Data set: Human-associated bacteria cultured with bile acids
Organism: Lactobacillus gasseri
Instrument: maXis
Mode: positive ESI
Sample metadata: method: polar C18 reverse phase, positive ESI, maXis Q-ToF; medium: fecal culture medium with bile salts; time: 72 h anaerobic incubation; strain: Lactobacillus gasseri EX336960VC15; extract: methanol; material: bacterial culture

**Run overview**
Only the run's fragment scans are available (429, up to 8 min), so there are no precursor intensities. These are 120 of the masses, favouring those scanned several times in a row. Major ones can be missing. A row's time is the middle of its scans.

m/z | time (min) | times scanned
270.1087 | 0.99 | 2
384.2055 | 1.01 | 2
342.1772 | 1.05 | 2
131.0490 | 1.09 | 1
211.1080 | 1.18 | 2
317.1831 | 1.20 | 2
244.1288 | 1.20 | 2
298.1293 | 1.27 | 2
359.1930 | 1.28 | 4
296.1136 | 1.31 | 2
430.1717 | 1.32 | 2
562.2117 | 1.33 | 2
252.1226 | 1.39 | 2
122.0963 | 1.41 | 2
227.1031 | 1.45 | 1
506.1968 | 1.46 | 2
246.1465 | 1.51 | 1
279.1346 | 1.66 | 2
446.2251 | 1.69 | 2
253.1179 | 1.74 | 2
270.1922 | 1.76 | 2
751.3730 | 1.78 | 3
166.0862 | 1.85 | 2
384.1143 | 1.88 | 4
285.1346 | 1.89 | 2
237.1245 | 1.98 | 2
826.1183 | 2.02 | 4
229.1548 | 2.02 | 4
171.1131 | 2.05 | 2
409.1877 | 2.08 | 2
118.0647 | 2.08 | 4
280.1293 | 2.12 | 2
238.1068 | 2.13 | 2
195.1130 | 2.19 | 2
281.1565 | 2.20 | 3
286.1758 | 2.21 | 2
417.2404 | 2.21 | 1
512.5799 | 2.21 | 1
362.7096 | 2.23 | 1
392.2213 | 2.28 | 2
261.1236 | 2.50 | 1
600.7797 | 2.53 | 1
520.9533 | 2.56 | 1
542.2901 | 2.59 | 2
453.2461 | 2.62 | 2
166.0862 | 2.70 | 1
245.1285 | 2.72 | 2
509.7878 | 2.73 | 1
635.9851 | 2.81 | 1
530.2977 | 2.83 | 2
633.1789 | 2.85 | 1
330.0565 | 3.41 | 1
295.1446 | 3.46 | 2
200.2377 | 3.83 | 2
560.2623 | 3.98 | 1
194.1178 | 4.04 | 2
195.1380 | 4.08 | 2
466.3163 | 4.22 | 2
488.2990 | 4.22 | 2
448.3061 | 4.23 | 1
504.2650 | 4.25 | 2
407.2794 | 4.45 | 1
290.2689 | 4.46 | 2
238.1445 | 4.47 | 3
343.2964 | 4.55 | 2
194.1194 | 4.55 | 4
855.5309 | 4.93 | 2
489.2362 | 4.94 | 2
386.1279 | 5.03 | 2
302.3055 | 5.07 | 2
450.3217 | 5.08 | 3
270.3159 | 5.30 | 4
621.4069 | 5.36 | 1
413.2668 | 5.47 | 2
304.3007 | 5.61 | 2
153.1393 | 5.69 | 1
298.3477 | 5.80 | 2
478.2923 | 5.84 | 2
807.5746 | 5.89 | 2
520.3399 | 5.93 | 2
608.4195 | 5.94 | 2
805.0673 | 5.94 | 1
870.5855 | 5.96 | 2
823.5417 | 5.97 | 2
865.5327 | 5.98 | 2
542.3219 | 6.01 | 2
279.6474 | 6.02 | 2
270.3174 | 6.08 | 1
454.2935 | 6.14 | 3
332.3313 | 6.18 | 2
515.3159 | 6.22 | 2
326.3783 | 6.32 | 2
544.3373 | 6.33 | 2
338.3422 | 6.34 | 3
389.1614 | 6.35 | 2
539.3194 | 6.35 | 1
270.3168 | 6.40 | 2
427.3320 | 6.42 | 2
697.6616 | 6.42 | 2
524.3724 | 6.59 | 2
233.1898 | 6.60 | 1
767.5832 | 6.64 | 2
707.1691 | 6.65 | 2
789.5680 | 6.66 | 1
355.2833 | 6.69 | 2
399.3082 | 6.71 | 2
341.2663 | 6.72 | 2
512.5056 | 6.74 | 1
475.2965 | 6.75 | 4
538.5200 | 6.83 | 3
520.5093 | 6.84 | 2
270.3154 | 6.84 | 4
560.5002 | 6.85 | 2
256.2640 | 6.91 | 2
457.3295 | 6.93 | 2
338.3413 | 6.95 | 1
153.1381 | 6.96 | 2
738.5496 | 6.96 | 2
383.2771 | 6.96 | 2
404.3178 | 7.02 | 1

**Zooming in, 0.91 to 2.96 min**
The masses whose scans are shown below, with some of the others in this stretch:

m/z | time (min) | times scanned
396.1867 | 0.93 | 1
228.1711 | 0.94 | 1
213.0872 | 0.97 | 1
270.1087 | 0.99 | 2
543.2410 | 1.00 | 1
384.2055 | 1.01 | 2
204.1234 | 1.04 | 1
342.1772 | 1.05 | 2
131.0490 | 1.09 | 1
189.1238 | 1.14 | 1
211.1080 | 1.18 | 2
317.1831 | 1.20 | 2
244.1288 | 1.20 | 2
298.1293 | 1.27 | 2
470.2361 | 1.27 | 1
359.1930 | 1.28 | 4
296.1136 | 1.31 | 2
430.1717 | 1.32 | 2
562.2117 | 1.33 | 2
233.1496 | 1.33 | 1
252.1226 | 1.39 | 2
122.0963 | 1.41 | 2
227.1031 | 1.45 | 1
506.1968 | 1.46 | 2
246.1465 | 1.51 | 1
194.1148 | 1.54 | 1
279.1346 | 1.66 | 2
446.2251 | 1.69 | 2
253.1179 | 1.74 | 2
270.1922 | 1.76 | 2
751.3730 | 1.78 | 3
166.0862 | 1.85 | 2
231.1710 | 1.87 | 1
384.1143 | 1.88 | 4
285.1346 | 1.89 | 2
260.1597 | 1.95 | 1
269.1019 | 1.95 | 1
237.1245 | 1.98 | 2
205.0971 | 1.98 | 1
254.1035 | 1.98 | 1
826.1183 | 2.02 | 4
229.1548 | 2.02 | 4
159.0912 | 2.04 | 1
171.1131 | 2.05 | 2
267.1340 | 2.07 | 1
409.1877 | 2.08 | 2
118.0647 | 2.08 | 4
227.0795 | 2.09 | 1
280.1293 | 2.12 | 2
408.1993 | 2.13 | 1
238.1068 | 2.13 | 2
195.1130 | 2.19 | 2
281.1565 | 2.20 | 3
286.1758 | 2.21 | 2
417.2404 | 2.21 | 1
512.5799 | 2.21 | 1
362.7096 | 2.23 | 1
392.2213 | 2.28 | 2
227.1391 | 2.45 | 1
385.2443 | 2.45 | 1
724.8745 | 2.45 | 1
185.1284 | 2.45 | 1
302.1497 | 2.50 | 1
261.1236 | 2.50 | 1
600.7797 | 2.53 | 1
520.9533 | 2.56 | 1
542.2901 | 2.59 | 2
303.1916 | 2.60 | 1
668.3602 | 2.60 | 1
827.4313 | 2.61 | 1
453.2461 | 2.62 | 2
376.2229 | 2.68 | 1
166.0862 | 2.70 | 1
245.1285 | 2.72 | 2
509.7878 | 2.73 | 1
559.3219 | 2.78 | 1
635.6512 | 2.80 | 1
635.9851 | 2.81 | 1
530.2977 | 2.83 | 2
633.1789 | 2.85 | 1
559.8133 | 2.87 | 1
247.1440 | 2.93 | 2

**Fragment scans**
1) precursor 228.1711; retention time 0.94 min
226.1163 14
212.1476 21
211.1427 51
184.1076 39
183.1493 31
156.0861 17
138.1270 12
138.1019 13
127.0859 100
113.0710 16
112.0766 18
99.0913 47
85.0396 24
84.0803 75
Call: Tentative composition C11H22N3O2+.
Peak formulas, by exact mass: 211.1427 C11H19N2O2+ (NH3 lost); 184.1076 C8H14N3O2+ (C3H8 lost); 183.1493 C10H19N2O+ (CH3NO lost); 138.1270 C9H16N+ (C2H6N2O2 lost); 138.1019 C7H12N3+ (C4H10O2 lost); 127.0859 C6H11N2O+ (C5H11NO lost); 113.0710 C5H9N2O+ (C6H13NO lost); 99.0913 C5H11N2+ (C6H11NO2 lost); 85.0396 C3H5N2O+ (C8H17NO lost); 84.0803 C5H10N+ (C6H12N2O2 lost)

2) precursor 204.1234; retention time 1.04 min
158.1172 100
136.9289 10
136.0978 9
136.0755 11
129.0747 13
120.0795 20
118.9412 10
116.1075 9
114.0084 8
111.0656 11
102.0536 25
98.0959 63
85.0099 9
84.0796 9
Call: Ion formula C9H18NO4+; adduct and structure open. Likely class: Carboxylic acids and derivatives.
Peak formulas, by exact mass: 158.1172 C8H16NO2+ (CH2O2 lost); 136.0755 C8H10NO+; 116.1075 C6H14NO+ (C3H4O3 lost); 98.0959 C6H12N+ (C3H6O4 lost)

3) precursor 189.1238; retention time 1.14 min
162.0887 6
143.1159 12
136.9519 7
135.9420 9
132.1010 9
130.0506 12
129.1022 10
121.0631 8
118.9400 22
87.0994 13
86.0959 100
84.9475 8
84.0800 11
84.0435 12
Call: Likely formula C8H16N2O3 ([M+H]+, ion C8H17N2O3+). Likely class: Carboxylic acids and derivatives.
Peak formulas, by exact mass: 132.1010 C6H14NO2+ (C2H3NO lost); 129.1022 C6H13N2O+ (C2H4O2 lost); 86.0959 C5H12N+ (C3H5NO3 lost); 84.0800 C5H10N+ (C3H7NO3 lost); 84.0435 C4H6NO+ (C4H11NO2 lost)

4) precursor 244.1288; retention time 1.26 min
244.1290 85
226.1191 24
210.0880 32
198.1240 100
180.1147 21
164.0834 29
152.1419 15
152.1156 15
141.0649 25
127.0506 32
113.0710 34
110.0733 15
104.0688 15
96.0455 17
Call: Ion formula C10H18N3O4+; adduct and structure open.
Peak formulas, by exact mass: 244.1290 precursor; 226.1191 C10H16N3O3+ (H2O lost); 198.1240 C9H16N3O2+ (CH2O2 lost); 141.0649 C6H9N2O2+ (C4H9NO2 lost); 127.0506 C5H7N2O2+ (C5H11NO2 lost); 113.0710 C5H9N2O+ (C5H9NO3 lost)

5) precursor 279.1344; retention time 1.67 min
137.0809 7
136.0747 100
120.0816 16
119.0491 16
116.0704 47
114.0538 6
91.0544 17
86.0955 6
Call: Level 3: C14H18N2O4 | [M+H]+ | tyrosyl-proline or isomer | c1cc(O)ccc1CC(N)C(=O)N1CCCC1C(=O)O. Belongs to Organic acids and derivatives > Carboxylic acids and derivatives.
Peak formulas, by exact mass: 136.0747 C8H10NO+ (C6H9NO3 lost); 119.0491 C8H7O+ (C6H12N2O3 lost); 116.0704 C5H10NO2+ (C9H9NO2 lost); 114.0538 C5H8NO2+ (C9H11NO2 lost); 91.0544 C7H7+ (C7H12N2O4 lost); 86.0955 C5H12N+ (C9H7NO4 lost)

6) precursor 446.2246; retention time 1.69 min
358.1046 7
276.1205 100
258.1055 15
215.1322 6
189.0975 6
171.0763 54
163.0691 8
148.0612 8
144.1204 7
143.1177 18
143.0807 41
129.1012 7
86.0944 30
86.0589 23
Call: Likely formula C18H31N5O8 ([M+H]+, ion C18H32N5O8+).
Structure candidates for C18H31N5O8 [M+H]+, most likely first: CC(C)CC(NC(=O)CN)C(=O)N1CC(O)CC1C(=O)NCC(=O)NC(CO)C(=O)O (in silico) (0.07); CCC(C)C(NC(=O)CN)C(=O)N1CC(O)CC1C(=O)NCC(=O)NC(CO)C(=O)O (in silico) (0.04); something else (0.89)
Peak formulas, by exact mass: 189.0975 C6H13N4O3+; 171.0763 C7H11N2O3+; 148.0612 C6H6N5+; 143.1177 C7H15N2O+; 143.0807 C6H11N2O2+; 129.1012 C6H13N2O+

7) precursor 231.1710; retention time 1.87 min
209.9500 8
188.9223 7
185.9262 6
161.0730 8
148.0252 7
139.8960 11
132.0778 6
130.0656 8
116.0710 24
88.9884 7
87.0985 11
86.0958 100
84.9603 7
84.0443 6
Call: Likely formula C11H22N2O3 ([M+H]+, ion C11H23N2O3+). Likely class: Carboxylic acids and derivatives.
Peak formulas, by exact mass: 116.0710 C5H10NO2+ (C6H13NO lost); 86.0958 C5H12N+ (C6H11NO3 lost); 84.0443 C4H6NO+ (C7H17NO2 lost)

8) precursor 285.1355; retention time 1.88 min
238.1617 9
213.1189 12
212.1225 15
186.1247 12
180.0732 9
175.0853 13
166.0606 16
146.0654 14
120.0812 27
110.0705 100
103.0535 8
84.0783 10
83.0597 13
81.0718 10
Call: Likely formula C15H16N4O2 ([M+H]+, ion C15H17N4O2+). A better scan would help confirm this.
Structure candidates for C15H16N4O2 [M+H]+, most likely first: CYCLO(-HIS-PHE), O=C1NC(Cc2cnc[nH]2)C(=O)NC1Cc1ccccc1 (0.30); something else (0.70)
Peak formulas, by exact mass: 175.0853 C10H11N2O+ (C5H6N2O lost); 166.0606 C7H8N3O2+ (C8H9N lost); 120.0812 C8H10N+ (C7H7N3O2 lost); 110.0705 C5H8N3+ (C10H9NO2 lost); 103.0535 C8H7+ (C7H10N4O2 lost); 83.0597 C4H7N2+

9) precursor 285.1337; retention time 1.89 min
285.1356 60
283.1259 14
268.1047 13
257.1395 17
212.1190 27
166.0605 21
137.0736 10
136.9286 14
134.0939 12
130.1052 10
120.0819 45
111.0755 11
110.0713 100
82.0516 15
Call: Likely formula C15H16N4O2 ([M+H]+, ion C15H17N4O2+). A better scan would help confirm this.
Structure candidates for C15H16N4O2 [M+H]+, most likely first: CYCLO(-HIS-PHE), O=C1NC(Cc2cnc[nH]2)C(=O)NC1Cc1ccccc1 (0.32); something else (0.68)
Peak formulas, by exact mass: 285.1356 precursor; 257.1395 C14H17N4O+ (CO lost); 166.0605 C7H8N3O2+ (C8H9N lost); 110.0713 C5H8N3+ (C10H9NO2 lost)

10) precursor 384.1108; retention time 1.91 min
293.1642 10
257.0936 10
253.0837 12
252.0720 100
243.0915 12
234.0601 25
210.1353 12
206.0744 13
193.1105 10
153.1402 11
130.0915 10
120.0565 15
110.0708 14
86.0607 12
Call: Mass differences fit C2H8NO4P to 243.0915. Fragments with one fitting formula: 110.0708 C5H8N3+, 86.0607 C4H8NO+.

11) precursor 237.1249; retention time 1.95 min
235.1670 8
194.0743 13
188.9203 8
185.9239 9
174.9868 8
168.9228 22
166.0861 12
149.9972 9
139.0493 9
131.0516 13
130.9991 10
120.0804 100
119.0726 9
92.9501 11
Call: Fragments with one fitting formula: 120.0804 C8H10N+.

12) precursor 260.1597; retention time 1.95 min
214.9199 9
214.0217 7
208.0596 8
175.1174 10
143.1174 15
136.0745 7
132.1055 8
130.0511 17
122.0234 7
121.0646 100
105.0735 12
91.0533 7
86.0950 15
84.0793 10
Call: Likely formula C11H21N3O4 ([M+H]+, ion C11H22N3O4+). A better scan would help confirm this.
Structure candidates for C11H21N3O4 [M+H]+, most likely first: Gly-Ala-Ile, CCC(C)C(NC(=O)C(C)NC(=O)CN)C(=O)O (0.16); Gly-Ile-Ala, CCC(C)C(NC(=O)CN)C(=O)NC(C)C(=O)O (0.08); Ala-Gly-Ile, CCC(C)C(NC(=O)CNC(=O)C(C)N)C(=O)O (0.07); something else (0.69)
Peak formulas, by exact mass: 143.1174 C7H15N2O+ (C4H7NO3 lost); 136.0745 C8H10NO+; 122.0234 C6H4NO2+; 121.0646 C8H9O+; 91.0533 C7H7+

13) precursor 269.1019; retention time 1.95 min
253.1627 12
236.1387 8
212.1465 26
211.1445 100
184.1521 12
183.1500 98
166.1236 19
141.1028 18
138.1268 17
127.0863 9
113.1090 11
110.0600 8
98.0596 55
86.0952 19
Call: Fragments with one fitting formula: 110.0600 C6H8NO+.

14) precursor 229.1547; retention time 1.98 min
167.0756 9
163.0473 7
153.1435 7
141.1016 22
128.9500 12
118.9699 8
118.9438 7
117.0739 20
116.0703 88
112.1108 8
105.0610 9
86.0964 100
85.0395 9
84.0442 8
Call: Likely formula C11H20N2O3 ([M+H]+, ion C11H21N2O3+). Likely class: Carboxylic acids and derivatives.
Structure candidates for C11H20N2O3 [M+H]+, most likely first: Leucylproline, CC(C)CC(N)C(=O)N1CCCC1C(=O)O (0.14); H-Ile-Pro-OH, CCC(C)C(N)C(=O)N1CCCC1C(=O)O (0.12); something else (0.74)
Peak formulas, by exact mass: 141.1016 C7H13N2O+ (C4H8O2 lost); 116.0703 C5H10NO2+ (C6H11NO lost); 86.0964 C5H12N+ (C6H9NO3 lost); 85.0395 C3H5N2O+ (C8H16O2 lost); 84.0442 C4H6NO+ (C7H15NO2 lost)

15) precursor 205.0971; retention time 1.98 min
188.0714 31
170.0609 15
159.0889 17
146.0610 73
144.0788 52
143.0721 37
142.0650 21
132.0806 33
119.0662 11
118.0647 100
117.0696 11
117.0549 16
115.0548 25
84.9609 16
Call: C11H12N2O2, seen as [M+H]+. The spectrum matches Tryptophan, NC(Cc1c[nH]c2ccccc12)C(=O)O (MSI level 2). Belongs to Organoheterocyclic compounds > Indoles and derivatives.
Peak formulas, by exact mass: 143.0721 C10H9N+•; 142.0650 C10H8N+ (CH5NO2 lost); 132.0806 C9H10N+ from *Cc1c[nH]c2ccccc12; 118.0647 C8H8N+ from *c1c[nH]c2ccccc12; 117.0696 C9H9+ (C2H4N2O2 lost); 115.0548 C9H7+ (C2H6N2O2 lost)

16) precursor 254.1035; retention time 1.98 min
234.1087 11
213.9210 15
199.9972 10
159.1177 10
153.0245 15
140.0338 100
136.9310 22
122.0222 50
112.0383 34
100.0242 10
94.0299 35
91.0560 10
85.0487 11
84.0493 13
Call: Tentative composition C12H16NO5+. A better scan would help confirm this.

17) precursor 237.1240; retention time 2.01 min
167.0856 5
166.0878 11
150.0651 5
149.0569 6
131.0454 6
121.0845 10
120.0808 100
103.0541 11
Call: Likely formula C12H16N2O3 ([M+H]+, ion C12H17N2O3+). A better scan would help confirm this.
Structure candidates for C12H16N2O3 [M+H]+, most likely first: beta-Ala-Phe, NCCC(=O)NC(Cc1ccccc1)C(=O)O (0.30); Ala-phe, CC(N)C(=O)NC(Cc1ccccc1)C(=O)O (0.25); something else (0.45)
Peak formulas, by exact mass: 131.0454 C4H7N2O3+ (C8H10 lost); 120.0808 C8H10N+ (C4H7NO3 lost); 103.0541 C8H7+ (C4H10N2O3 lost)

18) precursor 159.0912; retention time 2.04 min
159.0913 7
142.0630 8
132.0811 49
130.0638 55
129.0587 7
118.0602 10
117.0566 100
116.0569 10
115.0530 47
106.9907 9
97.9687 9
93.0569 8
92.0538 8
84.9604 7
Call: Likely formula C10H10N2 ([M+H]+, ion C10H11N2+). Likely class: Indoles and derivatives. A better scan would help confirm this.
Structure candidates for C10H10N2 [M+H]+, most likely first: 1,2,3,4-tetrahydropyrrolo[2,3-b]indole, c1ccc2c3c([nH]c2c1)NCC3 (0.35); 3-(aziridin-2-yl)-1H-indole, c1ccc2c(C3CN3)c[nH]c2c1 (0.13); 2-(1H-indol-3-yl)ethanimine, N=CCc1c[nH]c2ccccc12 (0.07); something else (0.45)
Peak formulas, by exact mass: 159.0913 precursor; 132.0811 C9H10N+ (HCN lost); 117.0566 C8H7N+•; 115.0530 C9H7+ (CH4N2 lost)

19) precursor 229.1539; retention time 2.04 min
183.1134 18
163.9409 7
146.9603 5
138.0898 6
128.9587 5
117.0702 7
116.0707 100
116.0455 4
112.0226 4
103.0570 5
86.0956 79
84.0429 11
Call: Likely formula C11H20N2O3 ([M+H]+, ion C11H21N2O3+). Likely class: Carboxylic acids and derivatives. A better scan would help confirm this.
Peak formulas, by exact mass: 183.1134 C9H15N2O2+ (C2H6O lost); 117.0702 C9H9+; 116.0707 C5H10NO2+ (C6H11NO lost); 86.0956 C5H12N+ (C6H9NO3 lost)

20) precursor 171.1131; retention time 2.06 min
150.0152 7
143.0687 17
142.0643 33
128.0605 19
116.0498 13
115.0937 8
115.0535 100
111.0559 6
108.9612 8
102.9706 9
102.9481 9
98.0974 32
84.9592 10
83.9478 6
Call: Tentative composition C8H15N2O2+. Some main peaks are unassigned, so the spectrum may be mixed.

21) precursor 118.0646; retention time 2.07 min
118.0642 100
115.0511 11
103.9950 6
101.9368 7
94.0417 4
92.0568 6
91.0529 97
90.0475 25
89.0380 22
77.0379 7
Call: Ion formula C8H8N+; adduct and structure open. A better scan would help confirm this.

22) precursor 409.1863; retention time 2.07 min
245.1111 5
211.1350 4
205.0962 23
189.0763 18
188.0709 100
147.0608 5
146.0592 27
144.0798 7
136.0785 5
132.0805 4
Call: Ion formula C22H25N4O4+; adduct and structure open. Likely class: Indoles and derivatives.
Peak formulas, by exact mass: 205.0962 C11H13N2O2+; 188.0709 C11H10NO2+; 146.0592 C9H8NO+; 144.0798 C10H10N+; 132.0805 C9H10N+

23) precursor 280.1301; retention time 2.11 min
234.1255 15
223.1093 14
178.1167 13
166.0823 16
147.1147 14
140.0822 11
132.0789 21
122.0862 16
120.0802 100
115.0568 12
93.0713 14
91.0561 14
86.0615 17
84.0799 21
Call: Ion formula C13H18N3O4+; adduct and structure open. A better scan would help confirm this.

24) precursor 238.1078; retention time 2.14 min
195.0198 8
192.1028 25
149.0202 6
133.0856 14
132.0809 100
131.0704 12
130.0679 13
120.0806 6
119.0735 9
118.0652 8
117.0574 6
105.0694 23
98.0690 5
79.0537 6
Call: Tentatively 2-[(2-methoxyacetyl)amino]-3-phenylpropanoic acid, COCC(=O)NC(Cc1ccccc1)C(=O)O or a related isomer (C12H15NO4, [M+H]+). Likely class: Carboxylic acids and derivatives.
Structure candidates for C12H15NO4 [M+H]+, most likely first: 2-[(2-methoxyacetyl)amino]-3-phenylpropanoic acid, COCC(=O)NC(Cc1ccccc1)C(=O)O (0.34); N-lactoyl-phenylalanine, CC(O)C(=O)NC(Cc1ccccc1)C(=O)O (0.05); something else (0.61)
Peak formulas, by exact mass: 132.0809 C9H10N+ (C3H6O4 lost); 131.0704 C6H11O3+ (C6H5NO lost); 120.0806 C8H10N+ (C4H6O4 lost); 118.0652 C8H8N+ (C4H8O4 lost); 105.0694 C8H9+ (C4H7NO4 lost); 79.0537 C6H7+ (C6H9NO4 lost)

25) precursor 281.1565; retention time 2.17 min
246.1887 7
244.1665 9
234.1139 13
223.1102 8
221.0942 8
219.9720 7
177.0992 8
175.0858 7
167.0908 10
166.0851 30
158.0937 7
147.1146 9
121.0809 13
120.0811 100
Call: No annotation.

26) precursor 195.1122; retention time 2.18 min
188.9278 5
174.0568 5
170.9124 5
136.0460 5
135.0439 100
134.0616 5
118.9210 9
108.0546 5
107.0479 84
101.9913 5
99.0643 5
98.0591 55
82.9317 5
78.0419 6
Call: Ion formula C10H15N2O2+; adduct and structure open. A better scan would help confirm this.
Peak formulas, by exact mass: 135.0439 C8H7O2+ (C2H8N2 lost); 107.0479 C7H7O+ (C3H8N2O lost); 98.0591 C5H8NO+ (C5H7NO lost)

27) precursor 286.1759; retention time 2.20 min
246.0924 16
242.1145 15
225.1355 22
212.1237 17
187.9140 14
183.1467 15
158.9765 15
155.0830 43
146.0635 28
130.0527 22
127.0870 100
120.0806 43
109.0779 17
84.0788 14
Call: Ion formula C13H24N3O4+; adduct and structure open. A better scan would help confirm this.

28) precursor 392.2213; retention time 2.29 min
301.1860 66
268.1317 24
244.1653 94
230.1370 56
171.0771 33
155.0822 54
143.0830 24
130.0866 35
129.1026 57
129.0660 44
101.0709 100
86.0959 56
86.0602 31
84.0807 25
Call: Fragments with one fitting formula: 130.0866 C6H12NO2+, 129.1026 C6H13N2O+, 101.0709 C4H9N2O+, 86.0959 C5H12N+, 86.0602 C4H8NO+, 84.0807 C5H10N+.

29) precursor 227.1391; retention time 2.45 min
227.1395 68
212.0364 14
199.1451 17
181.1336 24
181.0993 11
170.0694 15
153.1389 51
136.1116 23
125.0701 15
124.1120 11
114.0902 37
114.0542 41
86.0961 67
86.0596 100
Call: Formula C11H18N2O3, ion [M+H]+. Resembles cyclo(L-Leu-L-4-Hyp) (CC(C)CC1NC(=O)C2CC(O)CN2C1=O) but not peak for peak; possibly an isomer. (Carboxylic acids and derivatives).
Peak formulas, by exact mass: 227.1395 precursor; 181.1336 C10H17N2O+ (CH2O2 lost); 153.1389 C9H17N2+ (C2H2O3 lost); 136.1116 C9H14N+ (C2H5NO3 lost); 124.1120 C8H14N+ (C3H5NO3 lost); 114.0902 C6H12NO+ (C5H7NO2 lost); 114.0542 C5H8NO2+ (C6H11NO lost); 86.0961 C5H12N+ (C6H7NO3 lost); 86.0596 C4H8NO+ (C7H11NO2 lost)

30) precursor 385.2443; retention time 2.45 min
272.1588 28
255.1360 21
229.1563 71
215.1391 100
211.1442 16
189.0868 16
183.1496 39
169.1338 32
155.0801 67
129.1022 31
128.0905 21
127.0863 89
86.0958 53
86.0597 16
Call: Likely formula C18H32N4O5 ([M+H]+, ion C18H33N4O5+). Likely class: Polypeptides.
Structure candidates for C18H32N4O5 [M+H]+, most likely first: CC(C)CC(N)C(=O)NCC(=O)N1CCCC1C(=O)NC(C(=O)O)C(C)C (in silico) (0.09); CCC(C)C(N)C(=O)NCC(=O)N1CCCC1C(=O)NC(C(=O)O)C(C)C (in silico) (0.06); something else (0.85)
Peak formulas, by exact mass: 272.1588 C12H22N3O4+ (C6H11NO lost); 255.1360 C15H17N3O+•; 215.1391 C10H19N2O3+ (C8H14N2O2 lost); 211.1442 C11H19N2O2+ (C7H14N2O3 lost); 189.0868 C7H13N2O4+ (C11H20N2O lost); 183.1496 C10H19N2O+; 169.1338 C9H17N2O+; 129.1022 C6H13N2O+; 127.0863 C6H11N2O+; 86.0958 C5H12N+; 86.0597 C4H8NO+

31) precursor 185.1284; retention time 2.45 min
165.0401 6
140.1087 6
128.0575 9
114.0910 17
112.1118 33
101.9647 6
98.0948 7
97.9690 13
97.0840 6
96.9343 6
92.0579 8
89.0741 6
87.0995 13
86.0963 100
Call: Ion formula C9H17N2O2+; adduct and structure open. Likely class: Carboxylic acids and derivatives.
Structure candidates for C9H16N2O2 [M+H]+, most likely first: 3-methyl-6-(2-methylpropyl)piperazine-2,5-dione, CC(C)CC1NC(=O)C(C)NC1=O (0.14); 3-[(2S)-Butan-2-yl]-6-methylpiperazine-2,5-dione, CCC(C)C1NC(=O)C(C)NC1=O (0.06); something else (0.80)
Peak formulas, by exact mass: 114.0910 C6H12NO+ (C3H5NO lost); 112.1118 C7H14N+ (C2H3NO2 lost); 86.0963 C5H12N+ (C4H5NO2 lost)

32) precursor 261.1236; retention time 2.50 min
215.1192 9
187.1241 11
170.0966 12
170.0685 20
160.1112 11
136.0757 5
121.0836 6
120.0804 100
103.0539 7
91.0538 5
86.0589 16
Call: Ion formula C14H17N2O3+; adduct and structure open. Likely class: Carboxylic acids and derivatives.
Peak formulas, by exact mass: 170.0966 C12H12N+ (C2H5NO3 lost); 170.0685 C7H10N2O3+•; 160.1112 C11H14N+ (C3H3NO3 lost); 136.0757 C8H10NO+ (C6H7NO2 lost); 120.0804 C8H10N+ (C6H7NO3 lost); 103.0539 C8H7+ (C6H10N2O3 lost); 91.0538 C7H7+ (C7H10N2O3 lost); 86.0589 C4H8NO+ (C10H9NO2 lost)

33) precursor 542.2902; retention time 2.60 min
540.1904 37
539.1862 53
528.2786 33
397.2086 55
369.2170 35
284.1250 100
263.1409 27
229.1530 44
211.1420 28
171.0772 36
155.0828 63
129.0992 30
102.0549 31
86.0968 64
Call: Fragments with one fitting formula: 102.0549 C4H8NO2+, 86.0968 C5H12N+.

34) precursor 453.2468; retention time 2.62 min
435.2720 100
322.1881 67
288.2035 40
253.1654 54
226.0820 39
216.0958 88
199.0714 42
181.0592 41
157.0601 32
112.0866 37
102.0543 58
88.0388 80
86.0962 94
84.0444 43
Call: Fragments with one fitting formula: 157.0601 C6H9N2O3+, 112.0866 C5H10N3+, 102.0543 C4H8NO2+, 88.0388 C3H6NO2+, 86.0962 C5H12N+, 84.0444 C4H6NO+.

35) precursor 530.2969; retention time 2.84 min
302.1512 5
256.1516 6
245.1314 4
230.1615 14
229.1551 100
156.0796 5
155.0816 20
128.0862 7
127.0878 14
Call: Likely formula C27H39N5O6 ([M+H]+, ion C27H40N5O6+). Likely class: Polypeptides.
Structure candidates for C27H39N5O6 [M+H]+, most likely first: CCC(C)C(NC(=O)C1CCCN1C(=O)C(Cc1ccccc1)NC(=O)C1CCCN1C(=O)CN)C(=O)O (0.45); CC(C)CC(NC(=O)C1CCCN1C(=O)C(Cc1ccccc1)NC(=O)C1CCCN1C(=O)CN)C(=O)O (0.14); something else (0.41)
Peak formulas, by exact mass: 245.1314 C19H17+; 230.1615 C9H20N5O2+; 229.1551 C11H21N2O3+; 156.0796 C11H10N+; 155.0816 C7H11N2O2+

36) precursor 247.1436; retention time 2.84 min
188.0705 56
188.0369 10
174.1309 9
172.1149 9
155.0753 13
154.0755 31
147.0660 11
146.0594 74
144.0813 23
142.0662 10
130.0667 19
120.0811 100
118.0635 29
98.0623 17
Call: Ion formula C14H19N2O2+; adduct and structure open.
Peak formulas, by exact mass: 188.0705 C11H10NO2+ (C3H9N lost); 146.0594 C9H8NO+ (C5H11NO lost); 144.0813 C10H10N+ (C4H9NO2 lost); 120.0811 C8H10N+ (C6H9NO2 lost)

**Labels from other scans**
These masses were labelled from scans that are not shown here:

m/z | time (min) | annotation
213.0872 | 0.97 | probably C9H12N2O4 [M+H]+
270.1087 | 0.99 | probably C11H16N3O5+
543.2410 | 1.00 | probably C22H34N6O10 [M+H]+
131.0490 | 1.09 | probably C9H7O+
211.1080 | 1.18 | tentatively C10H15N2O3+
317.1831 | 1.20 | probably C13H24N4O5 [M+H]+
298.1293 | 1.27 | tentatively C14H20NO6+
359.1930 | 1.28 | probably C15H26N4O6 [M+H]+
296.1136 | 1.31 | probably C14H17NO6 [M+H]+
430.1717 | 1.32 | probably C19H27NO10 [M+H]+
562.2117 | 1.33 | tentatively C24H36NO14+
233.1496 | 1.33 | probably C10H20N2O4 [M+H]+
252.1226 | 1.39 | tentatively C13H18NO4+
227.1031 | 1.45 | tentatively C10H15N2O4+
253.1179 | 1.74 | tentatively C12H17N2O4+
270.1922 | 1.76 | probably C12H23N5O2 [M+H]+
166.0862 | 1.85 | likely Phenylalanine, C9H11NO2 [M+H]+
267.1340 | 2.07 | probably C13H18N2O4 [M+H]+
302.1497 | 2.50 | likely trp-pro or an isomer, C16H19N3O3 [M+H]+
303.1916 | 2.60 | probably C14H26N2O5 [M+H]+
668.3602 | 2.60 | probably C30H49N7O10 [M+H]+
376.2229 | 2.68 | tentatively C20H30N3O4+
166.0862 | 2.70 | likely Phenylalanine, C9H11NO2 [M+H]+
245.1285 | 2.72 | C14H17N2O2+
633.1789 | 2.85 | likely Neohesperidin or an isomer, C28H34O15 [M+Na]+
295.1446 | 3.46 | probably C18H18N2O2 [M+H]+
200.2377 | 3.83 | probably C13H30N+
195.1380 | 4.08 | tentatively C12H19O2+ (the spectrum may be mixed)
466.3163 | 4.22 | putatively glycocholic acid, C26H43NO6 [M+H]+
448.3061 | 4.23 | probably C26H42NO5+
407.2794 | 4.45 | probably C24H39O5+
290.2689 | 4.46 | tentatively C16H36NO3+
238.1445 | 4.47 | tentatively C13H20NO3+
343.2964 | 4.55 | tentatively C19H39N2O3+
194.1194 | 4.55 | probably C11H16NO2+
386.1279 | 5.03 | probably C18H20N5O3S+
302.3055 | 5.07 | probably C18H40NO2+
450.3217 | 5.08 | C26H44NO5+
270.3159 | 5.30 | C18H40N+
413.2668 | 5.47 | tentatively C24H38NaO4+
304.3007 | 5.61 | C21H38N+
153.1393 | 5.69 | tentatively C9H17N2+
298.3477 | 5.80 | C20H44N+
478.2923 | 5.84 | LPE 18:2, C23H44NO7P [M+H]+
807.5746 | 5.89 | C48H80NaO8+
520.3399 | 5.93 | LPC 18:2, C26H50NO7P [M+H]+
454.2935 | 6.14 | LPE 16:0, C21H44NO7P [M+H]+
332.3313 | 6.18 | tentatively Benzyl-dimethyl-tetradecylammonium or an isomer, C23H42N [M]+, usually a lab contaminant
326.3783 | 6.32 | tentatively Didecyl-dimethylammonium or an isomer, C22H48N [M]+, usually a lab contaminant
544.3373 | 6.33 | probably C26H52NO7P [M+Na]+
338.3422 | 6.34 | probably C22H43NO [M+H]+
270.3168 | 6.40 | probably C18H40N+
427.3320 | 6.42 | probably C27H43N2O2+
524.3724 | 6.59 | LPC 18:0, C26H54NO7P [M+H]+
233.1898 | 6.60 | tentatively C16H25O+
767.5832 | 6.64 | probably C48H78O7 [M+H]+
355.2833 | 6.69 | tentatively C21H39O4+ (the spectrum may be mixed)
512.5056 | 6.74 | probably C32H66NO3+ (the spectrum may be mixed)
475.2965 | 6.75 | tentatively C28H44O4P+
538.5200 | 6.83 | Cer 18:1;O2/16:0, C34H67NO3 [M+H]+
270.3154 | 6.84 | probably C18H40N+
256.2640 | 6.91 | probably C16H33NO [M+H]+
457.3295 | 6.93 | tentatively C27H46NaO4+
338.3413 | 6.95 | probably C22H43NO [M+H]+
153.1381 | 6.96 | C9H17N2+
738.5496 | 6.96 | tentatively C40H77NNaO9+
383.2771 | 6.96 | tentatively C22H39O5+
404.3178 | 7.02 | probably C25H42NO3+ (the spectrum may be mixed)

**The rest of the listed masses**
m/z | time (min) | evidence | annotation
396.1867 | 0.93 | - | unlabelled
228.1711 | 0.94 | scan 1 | tentatively C11H22N3O2+
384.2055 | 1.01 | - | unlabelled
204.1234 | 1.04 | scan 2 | C9H18NO4+
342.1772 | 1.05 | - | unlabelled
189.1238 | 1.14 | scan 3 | probably C8H16N2O3 [M+H]+
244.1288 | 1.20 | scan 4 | C10H18N3O4+
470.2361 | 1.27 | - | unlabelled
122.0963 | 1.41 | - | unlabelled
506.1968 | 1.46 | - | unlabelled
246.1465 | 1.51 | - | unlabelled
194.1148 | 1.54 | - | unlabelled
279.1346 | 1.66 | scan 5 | tentatively tyrosyl-proline or an isomer, C14H18N2O4 [M+H]+
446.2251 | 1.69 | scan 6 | probably C18H31N5O8 [M+H]+
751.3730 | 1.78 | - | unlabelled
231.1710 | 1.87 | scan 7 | probably C11H22N2O3 [M+H]+
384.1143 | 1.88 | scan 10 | unlabelled
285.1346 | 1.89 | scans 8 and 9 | probably C15H16N4O2 [M+H]+
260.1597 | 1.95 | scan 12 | probably C11H21N3O4 [M+H]+
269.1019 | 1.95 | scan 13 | unlabelled
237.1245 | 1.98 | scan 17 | probably C12H16N2O3 [M+H]+
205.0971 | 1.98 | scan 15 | putatively Tryptophan, C11H12N2O2 [M+H]+
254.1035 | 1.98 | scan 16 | tentatively C12H16NO5+
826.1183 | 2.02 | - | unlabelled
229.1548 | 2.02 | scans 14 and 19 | probably C11H20N2O3 [M+H]+
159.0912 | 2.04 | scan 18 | probably C10H10N2 [M+H]+
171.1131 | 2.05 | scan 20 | tentatively C8H15N2O2+ (the spectrum may be mixed)
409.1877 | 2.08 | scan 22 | C22H25N4O4+
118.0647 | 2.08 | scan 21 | probably C8H8N+
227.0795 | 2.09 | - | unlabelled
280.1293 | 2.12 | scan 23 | probably C13H18N3O4+
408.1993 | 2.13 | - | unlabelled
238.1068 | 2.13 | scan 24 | tentatively 2-[(2-methoxyacetyl)amino]-3-phenylpropanoic acid or an isomer, C12H15NO4 [M+H]+
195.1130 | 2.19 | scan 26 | probably C10H15N2O2+
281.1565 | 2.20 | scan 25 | unlabelled
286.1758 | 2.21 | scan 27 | probably C13H24N3O4+
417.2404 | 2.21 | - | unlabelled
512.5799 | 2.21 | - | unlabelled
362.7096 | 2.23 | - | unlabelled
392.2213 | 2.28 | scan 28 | unlabelled
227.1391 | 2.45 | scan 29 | tentatively cyclo(L-Leu-L-4-Hyp) or an isomer, C11H18N2O3 [M+H]+
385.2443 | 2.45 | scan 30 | probably C18H32N4O5 [M+H]+
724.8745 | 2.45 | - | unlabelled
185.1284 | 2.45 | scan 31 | C9H17N2O2+
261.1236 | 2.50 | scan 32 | C14H17N2O3+
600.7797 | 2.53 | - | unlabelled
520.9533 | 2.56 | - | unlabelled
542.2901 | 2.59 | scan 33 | unlabelled
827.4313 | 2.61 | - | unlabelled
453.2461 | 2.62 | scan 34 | unlabelled
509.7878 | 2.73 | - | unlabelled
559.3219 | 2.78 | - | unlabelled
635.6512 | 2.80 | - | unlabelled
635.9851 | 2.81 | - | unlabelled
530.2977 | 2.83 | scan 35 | probably C27H39N5O6 [M+H]+
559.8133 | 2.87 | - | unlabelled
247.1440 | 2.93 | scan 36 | C14H19N2O2+
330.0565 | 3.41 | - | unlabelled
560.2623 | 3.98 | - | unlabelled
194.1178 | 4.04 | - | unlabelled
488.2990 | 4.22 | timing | probably [M+Na]+ of the molecule that gives 466.3163 (putatively glycocholic acid)
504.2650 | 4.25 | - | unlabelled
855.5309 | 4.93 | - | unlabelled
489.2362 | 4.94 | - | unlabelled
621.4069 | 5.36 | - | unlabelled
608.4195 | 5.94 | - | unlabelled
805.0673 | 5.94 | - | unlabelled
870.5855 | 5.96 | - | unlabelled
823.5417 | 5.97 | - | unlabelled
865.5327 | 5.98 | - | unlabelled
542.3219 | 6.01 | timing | probably [M+Na]+ of the molecule that gives 520.3399 (LPC 18:2)
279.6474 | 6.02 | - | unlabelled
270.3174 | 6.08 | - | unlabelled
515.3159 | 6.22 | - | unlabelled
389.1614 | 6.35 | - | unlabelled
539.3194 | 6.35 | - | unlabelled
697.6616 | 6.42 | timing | probably [2M+Na]+ of the molecule that gives 338.3422 (C22H43NO)
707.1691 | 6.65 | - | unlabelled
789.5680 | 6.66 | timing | probably [M+Na]+ of the molecule that gives 767.5832 (C48H78O7)
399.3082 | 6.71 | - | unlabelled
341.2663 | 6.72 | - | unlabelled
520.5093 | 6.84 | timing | probably [M+H-H2O]+ of the molecule that gives 538.5200 (Cer 18:1;O2/16:0)
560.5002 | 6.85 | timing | probably [M+Na]+ of the molecule that gives 538.5200 (Cer 18:1;O2/16:0)

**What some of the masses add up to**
- At 4.22 min, 2 masses probably come from one molecule, putatively glycocholic acid (C26H43NO6): 466.3163 [M+H]+ and 488.2990 [M+Na]+.
- At 5.93 min, 2 masses probably come from one molecule, LPC 18:2 (C26H50NO7P): 520.3399 [M+H]+ and 542.3219 [M+Na]+.
- At 6.34 min, 2 masses probably come from one molecule, C22H43NO: 338.3422 [M+H]+ and 697.6616 [2M+Na]+.
- At 6.64 min, 2 masses probably come from one molecule, C48H78O7: 767.5832 [M+H]+ and 789.5680 [M+Na]+.
- At 6.83 min, 3 masses probably come from one molecule, Cer 18:1;O2/16:0 (C34H67NO3): 538.5200 [M+H]+, 560.5002 [M+Na]+ and 520.5093 [M+H-H2O]+.